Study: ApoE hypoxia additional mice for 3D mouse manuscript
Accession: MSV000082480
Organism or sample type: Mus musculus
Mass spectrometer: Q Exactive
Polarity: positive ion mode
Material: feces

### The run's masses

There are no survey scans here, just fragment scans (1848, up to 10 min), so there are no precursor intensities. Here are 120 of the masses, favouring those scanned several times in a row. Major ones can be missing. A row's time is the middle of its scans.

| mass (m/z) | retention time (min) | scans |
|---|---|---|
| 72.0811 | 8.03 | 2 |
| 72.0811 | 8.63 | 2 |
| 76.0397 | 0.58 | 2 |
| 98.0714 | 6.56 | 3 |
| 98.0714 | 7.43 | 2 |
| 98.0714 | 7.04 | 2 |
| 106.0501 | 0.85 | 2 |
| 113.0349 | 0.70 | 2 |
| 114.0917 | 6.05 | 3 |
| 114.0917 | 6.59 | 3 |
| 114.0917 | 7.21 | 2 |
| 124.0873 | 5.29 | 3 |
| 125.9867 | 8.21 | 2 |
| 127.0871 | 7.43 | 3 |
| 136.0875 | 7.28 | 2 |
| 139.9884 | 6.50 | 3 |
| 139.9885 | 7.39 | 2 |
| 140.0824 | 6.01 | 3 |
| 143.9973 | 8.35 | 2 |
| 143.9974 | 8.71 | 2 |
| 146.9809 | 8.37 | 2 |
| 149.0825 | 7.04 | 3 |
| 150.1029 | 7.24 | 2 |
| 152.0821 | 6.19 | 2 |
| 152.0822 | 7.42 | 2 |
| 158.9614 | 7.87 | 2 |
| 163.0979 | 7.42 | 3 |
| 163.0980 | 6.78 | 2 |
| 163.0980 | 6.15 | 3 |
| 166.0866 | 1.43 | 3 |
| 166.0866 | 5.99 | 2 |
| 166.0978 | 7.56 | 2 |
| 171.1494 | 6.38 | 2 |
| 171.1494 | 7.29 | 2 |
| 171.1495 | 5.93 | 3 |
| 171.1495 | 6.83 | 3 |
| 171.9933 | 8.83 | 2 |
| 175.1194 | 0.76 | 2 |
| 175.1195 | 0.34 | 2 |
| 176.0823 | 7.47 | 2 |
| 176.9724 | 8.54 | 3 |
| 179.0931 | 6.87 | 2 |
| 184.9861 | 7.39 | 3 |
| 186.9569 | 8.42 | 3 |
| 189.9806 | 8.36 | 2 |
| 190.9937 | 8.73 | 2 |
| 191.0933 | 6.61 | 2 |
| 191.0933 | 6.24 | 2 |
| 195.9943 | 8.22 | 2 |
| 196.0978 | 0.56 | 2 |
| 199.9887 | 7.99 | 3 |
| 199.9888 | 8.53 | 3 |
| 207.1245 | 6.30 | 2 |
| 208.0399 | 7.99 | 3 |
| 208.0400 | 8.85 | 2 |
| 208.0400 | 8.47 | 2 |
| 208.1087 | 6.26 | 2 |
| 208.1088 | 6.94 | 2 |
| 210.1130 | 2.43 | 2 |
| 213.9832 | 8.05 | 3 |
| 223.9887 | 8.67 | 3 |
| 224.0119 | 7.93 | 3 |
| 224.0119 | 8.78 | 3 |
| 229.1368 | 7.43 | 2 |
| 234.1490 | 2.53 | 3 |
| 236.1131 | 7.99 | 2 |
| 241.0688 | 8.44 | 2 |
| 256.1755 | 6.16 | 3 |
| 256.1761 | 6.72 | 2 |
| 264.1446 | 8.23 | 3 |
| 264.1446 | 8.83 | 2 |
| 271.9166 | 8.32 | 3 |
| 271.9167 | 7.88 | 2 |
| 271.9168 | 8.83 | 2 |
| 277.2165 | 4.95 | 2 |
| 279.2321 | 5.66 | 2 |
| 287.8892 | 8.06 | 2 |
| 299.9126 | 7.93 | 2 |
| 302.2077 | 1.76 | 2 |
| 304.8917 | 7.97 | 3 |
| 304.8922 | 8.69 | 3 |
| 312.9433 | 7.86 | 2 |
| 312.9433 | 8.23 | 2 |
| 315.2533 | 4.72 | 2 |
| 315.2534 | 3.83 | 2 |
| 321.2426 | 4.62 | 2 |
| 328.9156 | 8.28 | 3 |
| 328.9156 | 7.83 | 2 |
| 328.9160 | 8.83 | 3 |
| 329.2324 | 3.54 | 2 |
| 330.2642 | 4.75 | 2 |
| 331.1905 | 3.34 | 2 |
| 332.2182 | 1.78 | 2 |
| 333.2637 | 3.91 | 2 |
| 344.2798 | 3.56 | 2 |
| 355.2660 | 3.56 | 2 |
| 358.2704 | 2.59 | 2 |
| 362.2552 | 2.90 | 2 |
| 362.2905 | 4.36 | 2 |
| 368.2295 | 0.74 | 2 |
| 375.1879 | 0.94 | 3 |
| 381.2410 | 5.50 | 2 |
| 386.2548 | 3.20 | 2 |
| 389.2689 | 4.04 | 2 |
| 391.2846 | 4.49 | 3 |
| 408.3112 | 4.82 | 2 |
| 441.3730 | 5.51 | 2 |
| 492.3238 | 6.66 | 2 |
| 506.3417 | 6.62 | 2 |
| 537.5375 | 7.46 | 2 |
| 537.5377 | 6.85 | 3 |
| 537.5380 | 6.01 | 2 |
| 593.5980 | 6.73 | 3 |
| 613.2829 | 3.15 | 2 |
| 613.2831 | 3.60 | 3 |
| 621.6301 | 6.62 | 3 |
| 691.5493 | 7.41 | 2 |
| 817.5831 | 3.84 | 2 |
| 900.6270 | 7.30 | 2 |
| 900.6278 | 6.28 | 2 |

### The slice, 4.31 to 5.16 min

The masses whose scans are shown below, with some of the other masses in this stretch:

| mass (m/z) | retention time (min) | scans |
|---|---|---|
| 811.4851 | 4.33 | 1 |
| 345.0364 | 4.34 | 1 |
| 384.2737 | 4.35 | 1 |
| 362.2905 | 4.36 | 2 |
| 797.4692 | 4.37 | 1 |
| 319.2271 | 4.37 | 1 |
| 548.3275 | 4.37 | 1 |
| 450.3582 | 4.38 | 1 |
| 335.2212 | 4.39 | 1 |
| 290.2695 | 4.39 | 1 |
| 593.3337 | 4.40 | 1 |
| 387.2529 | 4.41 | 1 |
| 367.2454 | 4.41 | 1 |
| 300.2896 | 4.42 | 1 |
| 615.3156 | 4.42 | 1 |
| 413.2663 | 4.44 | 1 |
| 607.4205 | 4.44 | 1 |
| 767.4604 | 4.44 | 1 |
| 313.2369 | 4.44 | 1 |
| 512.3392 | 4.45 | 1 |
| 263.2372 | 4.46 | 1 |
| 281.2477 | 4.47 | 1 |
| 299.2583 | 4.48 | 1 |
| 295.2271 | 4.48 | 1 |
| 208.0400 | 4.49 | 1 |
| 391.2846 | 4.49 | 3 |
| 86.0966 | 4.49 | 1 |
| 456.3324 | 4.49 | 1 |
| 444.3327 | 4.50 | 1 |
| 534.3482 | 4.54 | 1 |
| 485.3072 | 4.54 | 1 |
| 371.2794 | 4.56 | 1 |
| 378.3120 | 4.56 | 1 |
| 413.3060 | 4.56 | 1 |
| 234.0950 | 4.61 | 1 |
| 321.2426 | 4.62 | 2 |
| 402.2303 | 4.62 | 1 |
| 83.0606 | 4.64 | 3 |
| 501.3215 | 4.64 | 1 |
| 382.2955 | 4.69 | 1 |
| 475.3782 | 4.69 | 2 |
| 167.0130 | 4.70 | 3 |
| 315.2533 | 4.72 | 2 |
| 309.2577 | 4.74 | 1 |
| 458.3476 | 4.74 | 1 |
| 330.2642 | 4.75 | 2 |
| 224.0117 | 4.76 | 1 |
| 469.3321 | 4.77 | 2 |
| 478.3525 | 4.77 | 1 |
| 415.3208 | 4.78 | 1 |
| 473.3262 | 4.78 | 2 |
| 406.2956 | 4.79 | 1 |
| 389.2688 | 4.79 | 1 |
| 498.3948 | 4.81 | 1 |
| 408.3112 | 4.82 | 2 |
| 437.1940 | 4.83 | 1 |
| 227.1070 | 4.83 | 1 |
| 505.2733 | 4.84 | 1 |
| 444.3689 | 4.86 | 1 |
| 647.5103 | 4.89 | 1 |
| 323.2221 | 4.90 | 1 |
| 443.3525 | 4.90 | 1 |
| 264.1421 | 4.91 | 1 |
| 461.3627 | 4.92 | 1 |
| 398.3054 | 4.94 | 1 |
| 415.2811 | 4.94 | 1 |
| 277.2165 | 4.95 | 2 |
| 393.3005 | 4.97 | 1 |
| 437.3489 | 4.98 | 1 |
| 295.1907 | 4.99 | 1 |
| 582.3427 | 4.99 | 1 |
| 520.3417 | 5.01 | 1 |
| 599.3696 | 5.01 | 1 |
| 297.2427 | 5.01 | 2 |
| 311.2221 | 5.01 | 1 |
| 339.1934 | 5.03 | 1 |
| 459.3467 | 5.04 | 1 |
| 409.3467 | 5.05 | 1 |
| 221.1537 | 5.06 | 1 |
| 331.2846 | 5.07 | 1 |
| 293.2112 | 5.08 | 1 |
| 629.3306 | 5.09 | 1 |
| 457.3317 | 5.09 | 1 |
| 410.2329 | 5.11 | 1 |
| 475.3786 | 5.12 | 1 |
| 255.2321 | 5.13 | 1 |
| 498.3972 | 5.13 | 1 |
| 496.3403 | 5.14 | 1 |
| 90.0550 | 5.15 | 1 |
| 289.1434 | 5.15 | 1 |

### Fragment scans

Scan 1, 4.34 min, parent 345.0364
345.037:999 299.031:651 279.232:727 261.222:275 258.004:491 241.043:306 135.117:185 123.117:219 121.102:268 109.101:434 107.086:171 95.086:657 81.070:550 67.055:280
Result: Ion C16H13N2O3S2+, likely [M+H]+ of C16H12N2O3S2; structure open.

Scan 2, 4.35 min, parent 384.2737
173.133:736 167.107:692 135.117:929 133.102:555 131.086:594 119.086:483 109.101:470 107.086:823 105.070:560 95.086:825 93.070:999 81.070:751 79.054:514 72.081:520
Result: Best ion formula, uncertain: C19H39NNaO5+. Another ion of the same compound would help confirm this. Confidence 0.70.
Assigned peaks: 72.081 C4H10N+ | 79.054 C6H7+ | 81.070 C6H9+ | 93.070 C7H9+ | 95.086 C7H11+ | 105.070 C8H9+ | 107.086 C8H11+ | 109.101 C8H13+ | 119.086 C9H11+ | 131.086 C10H11+ | 133.102 C10H13+ | 135.117 C10H15+ | 167.107 C10H15O2+ | 173.133 C13H17+

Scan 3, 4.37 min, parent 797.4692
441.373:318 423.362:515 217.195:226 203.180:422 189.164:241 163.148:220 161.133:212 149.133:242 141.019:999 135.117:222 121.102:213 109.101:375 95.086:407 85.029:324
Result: Tentatively Soyasaponin III, CC1(C)CC(O)C2(C)CCC3(C)C(=CCC4C5(C)CCC(OC6OC(C(=O)O)C(O)C(O)C6OC6OC(CO)C(O)C(O)C6O)C(C)(CO)C5CCC43C)C2C1 or a related isomer (C42H68O14, [M+H]+). Confidence 0.52.
Assigned peaks: 85.029 C4H5O2+ | 95.086 C7H11+ | 109.101 C8H13+ | 121.102 C9H13+ | 135.117 C10H15+ | 141.019 C6H5O4+ | 149.133 C11H17+ | 161.133 C12H17+ | 163.148 C12H19+ | 189.164 C14H21+ | 203.180 C15H23+ | 217.195 C16H25+ | 423.362 C30H47O+ | 441.373 C30H49O2+
Candidates for C42H68O14 [M+H]+, with the chance of each: Soyasaponin III, CC1(C)CC(O)C2(C)CCC3(C)C(=CCC4C5(C)CCC(OC6OC(C(=O)O)C(O)C(O)C6OC6OC(CO)C(O)C(O)C6O)C(C)(CO)C5CCC43C)C2C1 0.29 | not listed 0.71

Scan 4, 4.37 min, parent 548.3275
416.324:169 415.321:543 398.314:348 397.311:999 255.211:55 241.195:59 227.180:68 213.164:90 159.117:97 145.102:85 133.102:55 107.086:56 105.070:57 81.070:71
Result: Ion C27H50NO8S+, likely [M+NH4]+ of C27H46O8S; structure open.

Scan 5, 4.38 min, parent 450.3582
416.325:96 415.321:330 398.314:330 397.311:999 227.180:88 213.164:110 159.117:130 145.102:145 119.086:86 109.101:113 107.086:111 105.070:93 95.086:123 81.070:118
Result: Ion C27H48NO4+, likely [M+NH4]+ of C27H44O4; structure open. Confidence 0.90.
Assigned peaks: 81.070 C6H9+ | 95.086 C7H11+ | 105.070 C8H9+ | 107.086 C8H11+ | 109.101 C8H13+ | 119.086 C9H11+ | 145.102 C11H13+ | 159.117 C12H15+ | 213.164 C16H21+ | 227.180 C17H23+ | 397.311 C27H41O2+ | 415.321 C27H43O3+
Candidates for C27H44O4 [M+NH4]+, with the chance of each: 3beta,7alpha-Dihydroxy-5-cholestenoate, CC(CCCC(C)C1CCC2C3C(O)C=C4CC(O)CCC4(C)C3CCC12C)C(=O)O 0.17 | CC(CCCC(C)C1CCC2C3=CCC4CC(O)CCC4(C)C3CC(O)C21C)C(=O)O (in silico) 0.03 | not listed 0.80

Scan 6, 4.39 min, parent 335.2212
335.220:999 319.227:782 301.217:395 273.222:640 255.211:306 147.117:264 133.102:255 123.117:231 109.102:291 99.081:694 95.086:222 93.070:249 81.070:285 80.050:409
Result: Ranked ion formulas (unconfirmed): C20H31O4+ 0.53. Under C20H31O4+: peaks explained: 273.222 C19H29O+, 255.211 C19H27+, 147.117 C11H15+, 133.102 C10H13+, 123.117 C9H15+, 109.102 C8H13+, 99.081 C6H11O+, 95.086 C7H11+, 93.070 C7H9+, 81.070 C6H9+. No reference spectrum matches. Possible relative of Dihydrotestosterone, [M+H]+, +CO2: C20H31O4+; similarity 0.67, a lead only.

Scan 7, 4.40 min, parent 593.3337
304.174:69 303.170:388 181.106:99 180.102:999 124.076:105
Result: [M+H]+ of C33H44N4O6; best candidate, uncertain: Urobilinogen, CCC1=C(C)C(Cc2[nH]c(Cc3[nH]c(CC4NC(=O)C(C)=C4CC)c(C)c3CCC(=O)O)c(CCC(=O)O)c2C)NC1=O. Confidence 0.65. Likely class: Tetrapyrroles and derivatives.
Assigned peaks: 124.076 C7H10NO+ | 180.102 C10H14NO2+ | 303.170 C17H23N2O3+
Candidates for C33H44N4O6 [M+H]+, with the chance of each: Urobilinogen, CCC1=C(C)C(Cc2[nH]c(Cc3[nH]c(CC4NC(=O)C(C)=C4CC)c(C)c3CCC(=O)O)c(CCC(=O)O)c2C)NC1=O 0.65 | CCC1=C(C)C(Cc2[nH]c(Cc3[nH]c(CC4NC(=O)C(CC)=C4C)c(C)c3CCC(=O)O)c(CCC(=O)O)c2C)NC1=O 0.06 | not listed 0.29

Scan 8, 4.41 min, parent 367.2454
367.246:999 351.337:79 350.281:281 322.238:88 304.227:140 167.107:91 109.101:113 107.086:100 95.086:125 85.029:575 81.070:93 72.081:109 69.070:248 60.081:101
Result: Ion C19H36NaO5+, likely [M+Na]+ of C19H36O5; structure open. Confidence 0.72.
Assigned peaks: 69.070 C5H9+ | 81.070 C6H9+ | 85.029 C4H5O2+ | 95.086 C7H11+ | 107.086 C8H11+ | 109.101 C8H13+ | 167.107 C10H15O2+ | 367.246 C19H36NaO5+ precursor
Candidates for C19H36O5 [M+Na]+, with the chance of each: bempedoic acid, CC(C)(CCCCCC(O)CCCCCC(C)(C)C(=O)O)C(=O)O 0.35 | not listed 0.65

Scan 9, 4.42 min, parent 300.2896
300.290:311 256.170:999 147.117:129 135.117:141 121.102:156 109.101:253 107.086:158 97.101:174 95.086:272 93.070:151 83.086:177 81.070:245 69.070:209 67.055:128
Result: The ion is C18H38NO2+. Confidence 1.00.
Assigned peaks: 67.055 C5H7+ | 69.070 C5H9+ | 81.070 C6H9+ | 83.086 C6H11+ | 93.070 C7H9+ | 95.086 C7H11+ | 97.101 C7H13+ | 107.086 C8H11+ | 109.101 C8H13+ | 121.102 C9H13+ | 135.117 C10H15+ | 147.117 C11H15+ | 300.290 C18H38NO2+ precursor

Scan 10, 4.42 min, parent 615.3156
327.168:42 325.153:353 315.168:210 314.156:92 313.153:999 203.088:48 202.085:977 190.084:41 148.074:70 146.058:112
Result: Elutes with scan 7, and together they fit one molecule, C33H44N4O6, as [M+H]+ there and [M+Na]+ here. Likely Urobilinogen, CCC1=C(C)C(Cc2[nH]c(Cc3[nH]c(CC4NC(=O)C(C)=C4CC)c(C)c3CCC(=O)O)c(CCC(=O)O)c2C)NC1=O (C33H44N4O6, [M+Na]+). Confidence 0.73.
Assigned peaks: 146.058 C7H9NNaO+ | 148.074 C7H11NNaO+ | 190.084 C9H13NNaO2+ | 202.085 C10H13NNaO2+
Candidates for C33H44N4O6 [M+Na]+, with the chance of each: Urobilinogen, CCC1=C(C)C(Cc2[nH]c(Cc3[nH]c(CC4NC(=O)C(C)=C4CC)c(C)c3CCC(=O)O)c(CCC(=O)O)c2C)NC1=O 0.73 | CCC1=C(C)C(Cc2[nH]c(Cc3[nH]c(CC4NC(=O)C(CC)=C4C)c(C)c3CCC(=O)O)c(CCC(=O)O)c2C)NC1=O 0.08 | not listed 0.19

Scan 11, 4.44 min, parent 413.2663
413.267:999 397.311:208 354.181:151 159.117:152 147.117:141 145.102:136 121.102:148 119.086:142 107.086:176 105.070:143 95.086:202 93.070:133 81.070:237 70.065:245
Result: Low-mass fragments fit 159.117 C12H15+, 147.117 C11H15+, 145.102 C11H13+, 121.102 C9H13+, 119.086 C9H11+, 107.086 C8H11+, 105.070 C8H9+, 95.086 C7H11+, 93.070 C7H9+, 81.070 C6H9+, 70.065 C4H8N+. Formula: undetermined. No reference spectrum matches.

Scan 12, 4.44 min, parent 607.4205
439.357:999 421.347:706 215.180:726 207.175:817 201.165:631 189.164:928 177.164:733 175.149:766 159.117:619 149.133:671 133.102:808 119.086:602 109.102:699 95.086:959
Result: Low-mass fragments fit 159.117 C12H15+, 149.133 C11H17+, 133.102 C10H13+, 119.086 C9H11+, 109.102 C8H13+, 95.086 C7H11+. Formula: undetermined. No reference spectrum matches.

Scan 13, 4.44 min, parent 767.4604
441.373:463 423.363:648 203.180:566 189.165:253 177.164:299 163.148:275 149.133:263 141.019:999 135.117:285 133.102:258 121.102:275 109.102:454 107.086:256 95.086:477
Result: Low-mass fragments fit 163.148 C12H19+, 149.133 C11H17+, 141.019 C6H5O4+, 135.117 C10H15+, 133.102 C10H13+, 121.102 C9H13+, 109.102 C8H13+, 107.086 C8H11+, 95.086 C7H11+. Formula: undetermined. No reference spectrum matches.

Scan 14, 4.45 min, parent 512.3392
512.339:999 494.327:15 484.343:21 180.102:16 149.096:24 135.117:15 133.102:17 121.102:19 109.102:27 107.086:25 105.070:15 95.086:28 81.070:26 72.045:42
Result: Ranked ion formulas (unconfirmed): C31H46NO5+ 0.73. Under C31H46NO5+: assigned ions: 494.327 C31H44NO4+, 484.343 C30H46NO4+, 180.102 C10H14NO2+, 149.096 C10H13O+, 135.117 C10H15+, 133.102 C10H13+, 121.102 C9H13+, 109.102 C8H13+, 107.086 C8H11+, 105.070 C8H9+, 95.086 C7H11+, 81.070 C6H9+, 72.045 C3H6NO+. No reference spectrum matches.

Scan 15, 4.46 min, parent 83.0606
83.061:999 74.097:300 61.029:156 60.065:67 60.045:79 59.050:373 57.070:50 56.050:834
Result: [M+H]+ of C4H6N2; best candidate, uncertain: Fomepizole, Cc1cn[nH]c1. Confidence 0.62.
Assigned peaks: 56.050 C3H6N+ | 83.061 C4H7N2+ precursor
Candidates for C4H6N2 [M+H]+, with the chance of each: Fomepizole, Cc1cn[nH]c1 0.62 | 4-methylimidazole, Cc1cnc[nH]1 0.06 | not listed 0.32

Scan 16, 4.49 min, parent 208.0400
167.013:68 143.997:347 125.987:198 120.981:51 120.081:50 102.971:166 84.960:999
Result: Probably not a sample metabolite as such: calcium adduct ion, CaC7H10N3O2+. Confidence 0.80.

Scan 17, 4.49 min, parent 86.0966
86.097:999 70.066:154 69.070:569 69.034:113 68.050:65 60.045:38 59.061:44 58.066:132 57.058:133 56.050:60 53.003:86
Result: [M+H]+ of C5H11N; best candidate, uncertain: Piperidine, C1CCNCC1. Confidence 0.66.
Assigned peaks: 56.050 C3H6N+ | 58.066 C3H8N+ | 69.070 C5H9+ | 70.066 C4H8N+ | 86.097 C5H12N+ precursor
Candidates for C5H11N [M+H]+, with the chance of each: Piperidine, C1CCNCC1 0.66 | pentan-2-imine, CCCC(C)=N 0.09 | not listed 0.25

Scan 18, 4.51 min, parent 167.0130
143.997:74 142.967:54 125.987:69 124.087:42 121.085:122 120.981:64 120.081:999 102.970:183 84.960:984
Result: Probably not a sample metabolite as such: calcium adduct ion, CaC5H7N2O2+. This scan alone may not settle the call. Confidence 0.84.

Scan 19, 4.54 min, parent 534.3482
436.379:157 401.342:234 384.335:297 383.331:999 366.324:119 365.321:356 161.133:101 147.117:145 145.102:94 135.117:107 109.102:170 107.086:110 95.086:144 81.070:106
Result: Best ion formula, uncertain: C27H52NO7S+. This scan alone may not settle the call.

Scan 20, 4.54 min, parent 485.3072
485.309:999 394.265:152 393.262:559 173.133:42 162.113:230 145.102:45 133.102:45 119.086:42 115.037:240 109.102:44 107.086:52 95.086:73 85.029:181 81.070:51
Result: Low-mass fragments fit 173.133 C13H17+, 162.113 C7H16NO3+, 145.102 C11H13+, 133.102 C10H13+, 119.086 C9H11+, 109.102 C8H13+, 107.086 C8H11+, 95.086 C7H11+, 85.029 C4H5O2+, 81.070 C6H9+. Formula: undetermined. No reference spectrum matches.

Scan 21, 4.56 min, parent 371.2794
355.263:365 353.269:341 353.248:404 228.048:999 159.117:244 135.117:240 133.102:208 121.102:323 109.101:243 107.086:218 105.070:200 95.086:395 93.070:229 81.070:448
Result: Best ion formula, uncertain: C21H39O5+. Confidence 0.52.
Assigned peaks: 81.070 C6H9+ | 93.070 C7H9+ | 95.086 C7H11+ | 105.070 C8H9+ | 107.086 C8H11+ | 109.101 C8H13+ | 121.102 C9H13+ | 133.102 C10H13+ | 135.117 C10H15+ | 159.117 C12H15+ | 353.269 C21H37O4+

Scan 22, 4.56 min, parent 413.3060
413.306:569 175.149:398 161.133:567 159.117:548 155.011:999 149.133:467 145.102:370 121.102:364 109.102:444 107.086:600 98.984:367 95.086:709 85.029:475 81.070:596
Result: Low-mass fragments fit 161.133 C12H17+, 159.117 C12H15+, 149.133 C11H17+, 145.102 C11H13+, 121.102 C9H13+, 109.102 C8H13+, 107.086 C8H11+, 95.086 C7H11+, 85.029 C4H5O2+, 81.070 C6H9+. Formula: undetermined. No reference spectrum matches.

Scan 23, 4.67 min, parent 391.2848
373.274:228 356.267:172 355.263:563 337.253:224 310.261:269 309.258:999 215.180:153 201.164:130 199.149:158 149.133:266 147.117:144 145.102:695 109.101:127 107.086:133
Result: C24H38O4, seen as [M+H]+. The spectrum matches 12-Ketolithocholic acid, CC(CCC(=O)O)C1CCC2C3CCC4CC(O)CCC4(C)C3CC(=O)C12C (MSI level 2).
Assigned peaks: 107.086 C8H11+ | 109.101 C8H13+ | 145.102 C11H13+ | 147.117 C11H15+ | 149.133 C11H17+ | 199.149 C15H19+ | 201.164 C15H21+ | 215.180 C16H23+ | 309.258 C23H33+ | 337.253 C24H33O+ | 355.263 C24H35O2+ | 373.274 C24H37O3+

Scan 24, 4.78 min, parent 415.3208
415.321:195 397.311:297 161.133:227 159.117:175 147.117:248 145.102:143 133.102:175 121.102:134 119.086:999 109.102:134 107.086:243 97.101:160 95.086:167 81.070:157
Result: Tentatively trihydroxycholestanoic acid, CC(CCCC(C)C1CCC2C3C(O)CC4CC(O)CCC4(C)C3CC(O)C12C)C(=O)O or a related isomer (C27H46O5, [M+H-2H2O]+). Confidence 0.63. Likely class: Steroids and steroid derivatives.
Assigned peaks: 81.070 C6H9+ | 95.086 C7H11+ | 97.101 C7H13+ | 107.086 C8H11+ | 109.102 C8H13+ | 119.086 C9H11+ | 121.102 C9H13+ | 133.102 C10H13+ | 145.102 C11H13+ | 147.117 C11H15+ | 159.117 C12H15+ | 161.133 C12H17+ | 397.311 C27H41O2+ | 415.321 C27H43O3+ precursor
Candidates for C27H46O5 [M+H-2H2O]+, with the chance of each: trihydroxycholestanoic acid, CC(CCCC(C)C1CCC2C3C(O)CC4CC(O)CCC4(C)C3CC(O)C12C)C(=O)O 0.08 | CCC1C(O)C2C(CC(O)C3(C)C(C(C)CC(C)C(=O)O)CCC23)C2(C)CCC(O)CC12 0.03 | not listed 0.89

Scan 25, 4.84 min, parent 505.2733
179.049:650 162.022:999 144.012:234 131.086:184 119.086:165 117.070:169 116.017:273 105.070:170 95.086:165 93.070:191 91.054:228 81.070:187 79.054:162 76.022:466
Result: Best ion formula, uncertain: C27H41N2O5S+. Confidence 0.64.
Assigned peaks: 76.022 C2H6NS+ | 79.054 C6H7+ | 81.070 C6H9+ | 91.054 C7H7+ | 93.070 C7H9+ | 95.086 C7H11+ | 105.070 C8H9+ | 116.017 C4H6NOS+ | 117.070 C9H9+ | 119.086 C9H11+ | 131.086 C10H11+ | 144.012 C5H6NO2S+ | 162.022 C5H8NO3S+

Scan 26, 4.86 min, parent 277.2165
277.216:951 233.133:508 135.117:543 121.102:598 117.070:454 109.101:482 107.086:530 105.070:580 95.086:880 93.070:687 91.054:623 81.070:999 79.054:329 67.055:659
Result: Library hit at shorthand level: FA 18:4 | C18H28O2 | [M+H]+.
Assigned peaks: 67.055 C5H7+ | 79.054 C6H7+ | 81.070 C6H9+ | 91.054 C7H7+ | 93.070 C7H9+ | 95.086 C7H11+ | 105.070 C8H9+ | 107.086 C8H11+ | 109.101 C8H13+ | 117.070 C9H9+ | 121.102 C9H13+ | 135.117 C10H15+ | 277.216 C18H29O2+ precursor

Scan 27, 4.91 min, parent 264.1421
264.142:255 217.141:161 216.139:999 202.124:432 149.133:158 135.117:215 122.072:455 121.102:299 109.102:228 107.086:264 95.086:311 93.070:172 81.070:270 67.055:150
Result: Best ion formula, uncertain: C15H22NOS+. Confidence 0.53.
Assigned peaks: 67.055 C5H7+ | 81.070 C6H9+ | 93.070 C7H9+ | 95.086 C7H11+ | 107.086 C8H11+ | 109.102 C8H13+ | 121.102 C9H13+ | 135.117 C10H15+ | 149.133 C11H17+ | 202.124 C13H16NO+ | 216.139 C14H18NO+ | 264.142 C15H22NOS+ precursor

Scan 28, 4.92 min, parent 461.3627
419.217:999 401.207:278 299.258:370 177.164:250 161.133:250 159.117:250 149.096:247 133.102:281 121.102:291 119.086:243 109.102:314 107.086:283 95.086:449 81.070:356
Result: Ion C29H49O4+, likely [M+H]+ of C29H48O4; structure open. Confidence 0.74.
Assigned peaks: 81.070 C6H9+ | 95.086 C7H11+ | 107.086 C8H11+ | 109.102 C8H13+ | 119.086 C9H11+ | 121.102 C9H13+ | 133.102 C10H13+ | 149.096 C10H13O+ | 159.117 C12H15+ | 161.133 C12H17+ | 177.164 C13H21+ | 299.258 C18H35O3+

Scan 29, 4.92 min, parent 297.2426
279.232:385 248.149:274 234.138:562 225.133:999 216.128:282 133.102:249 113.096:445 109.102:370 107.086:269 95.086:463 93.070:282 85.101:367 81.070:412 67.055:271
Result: The ion is C18H33O3+. Confidence 1.00.
Assigned peaks: 67.055 C5H7+ | 81.070 C6H9+ | 85.101 C6H13+ | 93.070 C7H9+ | 95.086 C7H11+ | 107.086 C8H11+ | 109.102 C8H13+ | 113.096 C7H13O+ | 133.102 C10H13+ | 279.232 C18H31O2+

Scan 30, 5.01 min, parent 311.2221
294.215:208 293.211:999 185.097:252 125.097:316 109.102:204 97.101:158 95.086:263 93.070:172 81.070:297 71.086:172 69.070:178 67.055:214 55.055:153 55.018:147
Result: The ion is C18H31O4+. Confidence 1.00.
Assigned peaks: 55.018 C3H3O+ | 55.055 C4H7+ | 67.055 C5H7+ | 69.070 C5H9+ | 71.086 C5H11+ | 81.070 C6H9+ | 93.070 C7H9+ | 95.086 C7H11+ | 97.101 C7H13+ | 109.102 C8H13+ | 125.097 C8H13O+ | 293.211 C18H29O3+

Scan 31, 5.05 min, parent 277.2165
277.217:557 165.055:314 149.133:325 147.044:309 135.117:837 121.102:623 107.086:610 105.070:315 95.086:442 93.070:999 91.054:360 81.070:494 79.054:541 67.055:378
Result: The ion is C18H29O2+. Confidence 1.00.
Assigned peaks: 67.055 C5H7+ | 79.054 C6H7+ | 81.070 C6H9+ | 91.054 C7H7+ | 93.070 C7H9+ | 95.086 C7H11+ | 105.070 C8H9+ | 107.086 C8H11+ | 121.102 C9H13+ | 135.117 C10H15+ | 149.133 C11H17+ | 277.217 C18H29O2+ precursor

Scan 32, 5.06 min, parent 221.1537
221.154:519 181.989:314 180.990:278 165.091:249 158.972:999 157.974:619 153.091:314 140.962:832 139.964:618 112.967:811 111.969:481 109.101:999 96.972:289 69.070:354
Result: Best ion formula, uncertain: C14H21O2+. Much of the strong signal is not assigned to this ion.

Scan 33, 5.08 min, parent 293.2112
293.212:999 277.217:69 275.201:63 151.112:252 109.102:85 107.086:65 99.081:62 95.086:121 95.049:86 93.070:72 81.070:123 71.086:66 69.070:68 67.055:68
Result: The ion is C18H29O3+. Confidence 1.00.
Assigned peaks: 67.055 C5H7+ | 69.070 C5H9+ | 71.086 C5H11+ | 81.070 C6H9+ | 93.070 C7H9+ | 95.049 C6H7O+ | 95.086 C7H11+ | 99.081 C6H11O+ | 107.086 C8H11+ | 109.102 C8H13+ | 151.112 C10H15O+ | 275.201 C18H27O2+ | 293.212 C18H29O3+ precursor

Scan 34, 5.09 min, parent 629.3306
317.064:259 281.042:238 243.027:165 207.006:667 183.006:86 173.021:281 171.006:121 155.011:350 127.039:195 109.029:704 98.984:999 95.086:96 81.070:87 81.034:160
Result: Ranked ion formulas (unconfirmed): C28H54O13P+ 0.72; C33H50NaO10+ 0.26. The first would be C28H53O13P as [M+H]+. Under C28H54O13P+: assigned ions: 317.064 C9H18O10P+, 281.042 C9H14O8P+, 243.027 C6H12O8P+, 207.006 C6H8O6P+, 183.006 C4H8O6P+, 173.021 C3H10O6P+, 171.006 C3H8O6P+, 155.011 C3H8O5P+, 127.039 C6H7O3+, 109.029 C6H5O2+, 98.984 H4O4P+, 95.086 C7H11+, 81.070 C6H9+, 81.034 C5H5O+. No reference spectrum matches.

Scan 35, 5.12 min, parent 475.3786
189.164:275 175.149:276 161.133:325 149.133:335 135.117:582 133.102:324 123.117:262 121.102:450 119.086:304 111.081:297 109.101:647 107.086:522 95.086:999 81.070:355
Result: The ion is C30H51O4+. Confidence 1.00.
Assigned peaks: 81.070 C6H9+ | 95.086 C7H11+ | 107.086 C8H11+ | 109.101 C8H13+ | 111.081 C7H11O+ | 119.086 C9H11+ | 121.102 C9H13+ | 123.117 C9H15+ | 133.102 C10H13+ | 135.117 C10H15+ | 149.133 C11H17+ | 161.133 C12H17+ | 175.149 C13H19+ | 189.164 C14H21+

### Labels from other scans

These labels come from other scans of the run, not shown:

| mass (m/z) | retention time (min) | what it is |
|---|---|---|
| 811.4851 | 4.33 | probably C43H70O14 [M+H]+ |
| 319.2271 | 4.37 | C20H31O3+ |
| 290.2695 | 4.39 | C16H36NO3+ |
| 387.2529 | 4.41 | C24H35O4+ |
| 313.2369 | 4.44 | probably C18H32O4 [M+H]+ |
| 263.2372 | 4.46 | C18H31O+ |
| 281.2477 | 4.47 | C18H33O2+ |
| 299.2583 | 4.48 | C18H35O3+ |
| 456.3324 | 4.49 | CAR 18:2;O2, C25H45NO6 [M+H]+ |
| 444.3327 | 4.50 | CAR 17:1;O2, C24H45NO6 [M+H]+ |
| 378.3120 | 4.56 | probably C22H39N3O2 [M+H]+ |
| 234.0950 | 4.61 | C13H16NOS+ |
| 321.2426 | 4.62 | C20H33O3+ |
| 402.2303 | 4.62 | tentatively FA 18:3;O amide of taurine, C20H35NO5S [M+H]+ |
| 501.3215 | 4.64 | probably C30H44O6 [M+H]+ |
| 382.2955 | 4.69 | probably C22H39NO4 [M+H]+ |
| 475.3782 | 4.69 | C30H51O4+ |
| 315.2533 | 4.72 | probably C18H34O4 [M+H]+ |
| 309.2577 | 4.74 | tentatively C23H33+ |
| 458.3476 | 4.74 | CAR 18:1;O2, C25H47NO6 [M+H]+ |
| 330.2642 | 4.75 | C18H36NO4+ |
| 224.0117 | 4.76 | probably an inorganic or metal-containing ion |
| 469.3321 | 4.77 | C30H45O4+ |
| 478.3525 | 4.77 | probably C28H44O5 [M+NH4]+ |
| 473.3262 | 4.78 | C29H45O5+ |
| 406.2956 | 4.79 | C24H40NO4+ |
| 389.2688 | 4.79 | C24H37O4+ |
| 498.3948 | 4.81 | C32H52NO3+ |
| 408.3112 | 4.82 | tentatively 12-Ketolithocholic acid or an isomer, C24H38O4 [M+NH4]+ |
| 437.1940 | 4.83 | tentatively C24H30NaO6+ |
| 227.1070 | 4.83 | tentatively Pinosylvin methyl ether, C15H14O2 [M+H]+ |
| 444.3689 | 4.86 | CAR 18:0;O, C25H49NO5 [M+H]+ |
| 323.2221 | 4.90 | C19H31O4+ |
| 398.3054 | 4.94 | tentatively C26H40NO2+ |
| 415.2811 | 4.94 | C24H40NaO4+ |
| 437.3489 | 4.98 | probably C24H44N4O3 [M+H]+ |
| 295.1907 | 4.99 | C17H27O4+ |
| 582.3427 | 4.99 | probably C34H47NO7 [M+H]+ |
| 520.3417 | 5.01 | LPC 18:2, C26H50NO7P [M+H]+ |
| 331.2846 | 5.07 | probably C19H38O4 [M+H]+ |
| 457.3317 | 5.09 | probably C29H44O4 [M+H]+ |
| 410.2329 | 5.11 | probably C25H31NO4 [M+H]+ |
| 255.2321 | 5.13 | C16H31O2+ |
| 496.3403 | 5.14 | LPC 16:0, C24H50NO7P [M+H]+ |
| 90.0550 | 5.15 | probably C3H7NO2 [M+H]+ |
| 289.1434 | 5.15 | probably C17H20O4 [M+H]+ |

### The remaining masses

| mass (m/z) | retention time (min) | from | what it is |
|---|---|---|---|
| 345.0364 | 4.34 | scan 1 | probably C16H12N2O3S2 [M+H]+ |
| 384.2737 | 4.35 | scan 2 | tentatively C19H39NNaO5+ |
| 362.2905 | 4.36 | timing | probably [M+NH4]+ of the molecule that gives 367.2454 (C19H36O5) |
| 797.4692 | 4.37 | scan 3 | tentatively Soyasaponin III or an isomer, C42H68O14 [M+H]+ |
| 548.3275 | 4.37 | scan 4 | probably C27H46O8S [M+NH4]+ |
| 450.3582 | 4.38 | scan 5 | probably C27H44O4 [M+NH4]+ |
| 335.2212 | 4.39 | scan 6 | no label |
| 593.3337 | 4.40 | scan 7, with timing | probably [M+H]+ of the molecule that gives 615.3156 (likely Urobilinogen) |
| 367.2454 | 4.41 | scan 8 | probably C19H36O5 [M+Na]+ |
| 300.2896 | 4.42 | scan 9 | C18H38NO2+ |
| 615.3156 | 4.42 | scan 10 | likely Urobilinogen, C33H44N4O6 [M+Na]+ |
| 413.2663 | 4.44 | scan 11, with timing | probably [M+Na]+ of the molecule that gives 391.2846 (putatively 12-Ketolithocholic acid) |
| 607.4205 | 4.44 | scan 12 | no label |
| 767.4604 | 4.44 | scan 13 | no label |
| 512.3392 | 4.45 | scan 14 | no label |
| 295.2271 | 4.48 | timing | probably [M+H-H2O]+ of the molecule that gives 313.2369 (C18H32O4) |
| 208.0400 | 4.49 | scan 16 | probably a calcium adduct ion |
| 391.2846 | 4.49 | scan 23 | putatively 12-Ketolithocholic acid, C24H38O4 [M+H]+ |
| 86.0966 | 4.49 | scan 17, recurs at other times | tentatively Piperidine, C5H11N [M+H]+ (perhaps background, or a peak's tail) |
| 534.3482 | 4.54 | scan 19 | tentatively C27H52NO7S+ |
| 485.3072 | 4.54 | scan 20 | no label |
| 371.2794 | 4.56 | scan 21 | tentatively C21H39O5+ |
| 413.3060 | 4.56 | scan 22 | no label |
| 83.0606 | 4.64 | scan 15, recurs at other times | tentatively Fomepizole, C4H6N2 [M+H]+ (perhaps background, or a peak's tail) |
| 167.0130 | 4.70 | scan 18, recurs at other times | probably a calcium adduct ion (perhaps background, or a peak's tail) |
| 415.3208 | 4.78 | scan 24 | tentatively trihydroxycholestanoic acid or an isomer, C27H46O5 [M+H-2H2O]+ |
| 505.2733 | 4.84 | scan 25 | tentatively C27H41N2O5S+ |
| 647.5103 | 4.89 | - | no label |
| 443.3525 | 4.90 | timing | probably [M+H-H2O]+ of the molecule that gives 461.3627 (C29H48O4) |
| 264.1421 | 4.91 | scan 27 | tentatively C15H22NOS+ |
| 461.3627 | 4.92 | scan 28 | probably C29H48O4 [M+H]+ |
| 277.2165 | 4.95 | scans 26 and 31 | putatively FA 18:4, C18H28O2 [M+H]+ |
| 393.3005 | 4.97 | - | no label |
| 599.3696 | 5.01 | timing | probably [M+NH4]+ of the molecule that gives 582.3427 (C34H47NO7) |
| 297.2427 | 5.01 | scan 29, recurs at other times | C18H33O3+ (perhaps background, or a peak's tail) |
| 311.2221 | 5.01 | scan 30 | C18H31O4+ |
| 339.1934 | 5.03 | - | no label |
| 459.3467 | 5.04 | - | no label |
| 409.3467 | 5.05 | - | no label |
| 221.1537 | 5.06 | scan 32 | tentatively C14H21O2+ (the spectrum may be mixed) |
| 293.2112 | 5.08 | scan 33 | C18H29O3+ |
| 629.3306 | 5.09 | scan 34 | no label |
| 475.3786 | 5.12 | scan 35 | C30H51O4+ |
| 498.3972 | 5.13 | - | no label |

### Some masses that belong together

- At 4.41 min, 2 masses probably come from one molecule, C19H36O5: 367.2454 [M+Na]+ and 362.2905 [M+NH4]+.
- At 4.42 min, 2 masses probably come from one molecule, likely Urobilinogen (C33H44N4O6): 615.3156 [M+Na]+ and 593.3337 [M+H]+.
- At 4.44 min, 2 masses probably come from one molecule, C18H32O4: 313.2369 [M+H]+ and 295.2271 [M+H-H2O]+.
- At 4.49 min, 2 masses probably come from one molecule, putatively 12-Ketolithocholic acid (C24H38O4): 391.2846 [M+H]+ and 413.2663 [M+Na]+.
- At 4.92 min, 2 masses probably come from one molecule, C29H48O4: 461.3627 [M+H]+ and 443.3525 [M+H-H2O]+.
- At 4.99 min, 2 masses probably come from one molecule, C34H47NO7: 582.3427 [M+H]+ and 599.3696 [M+NH4]+.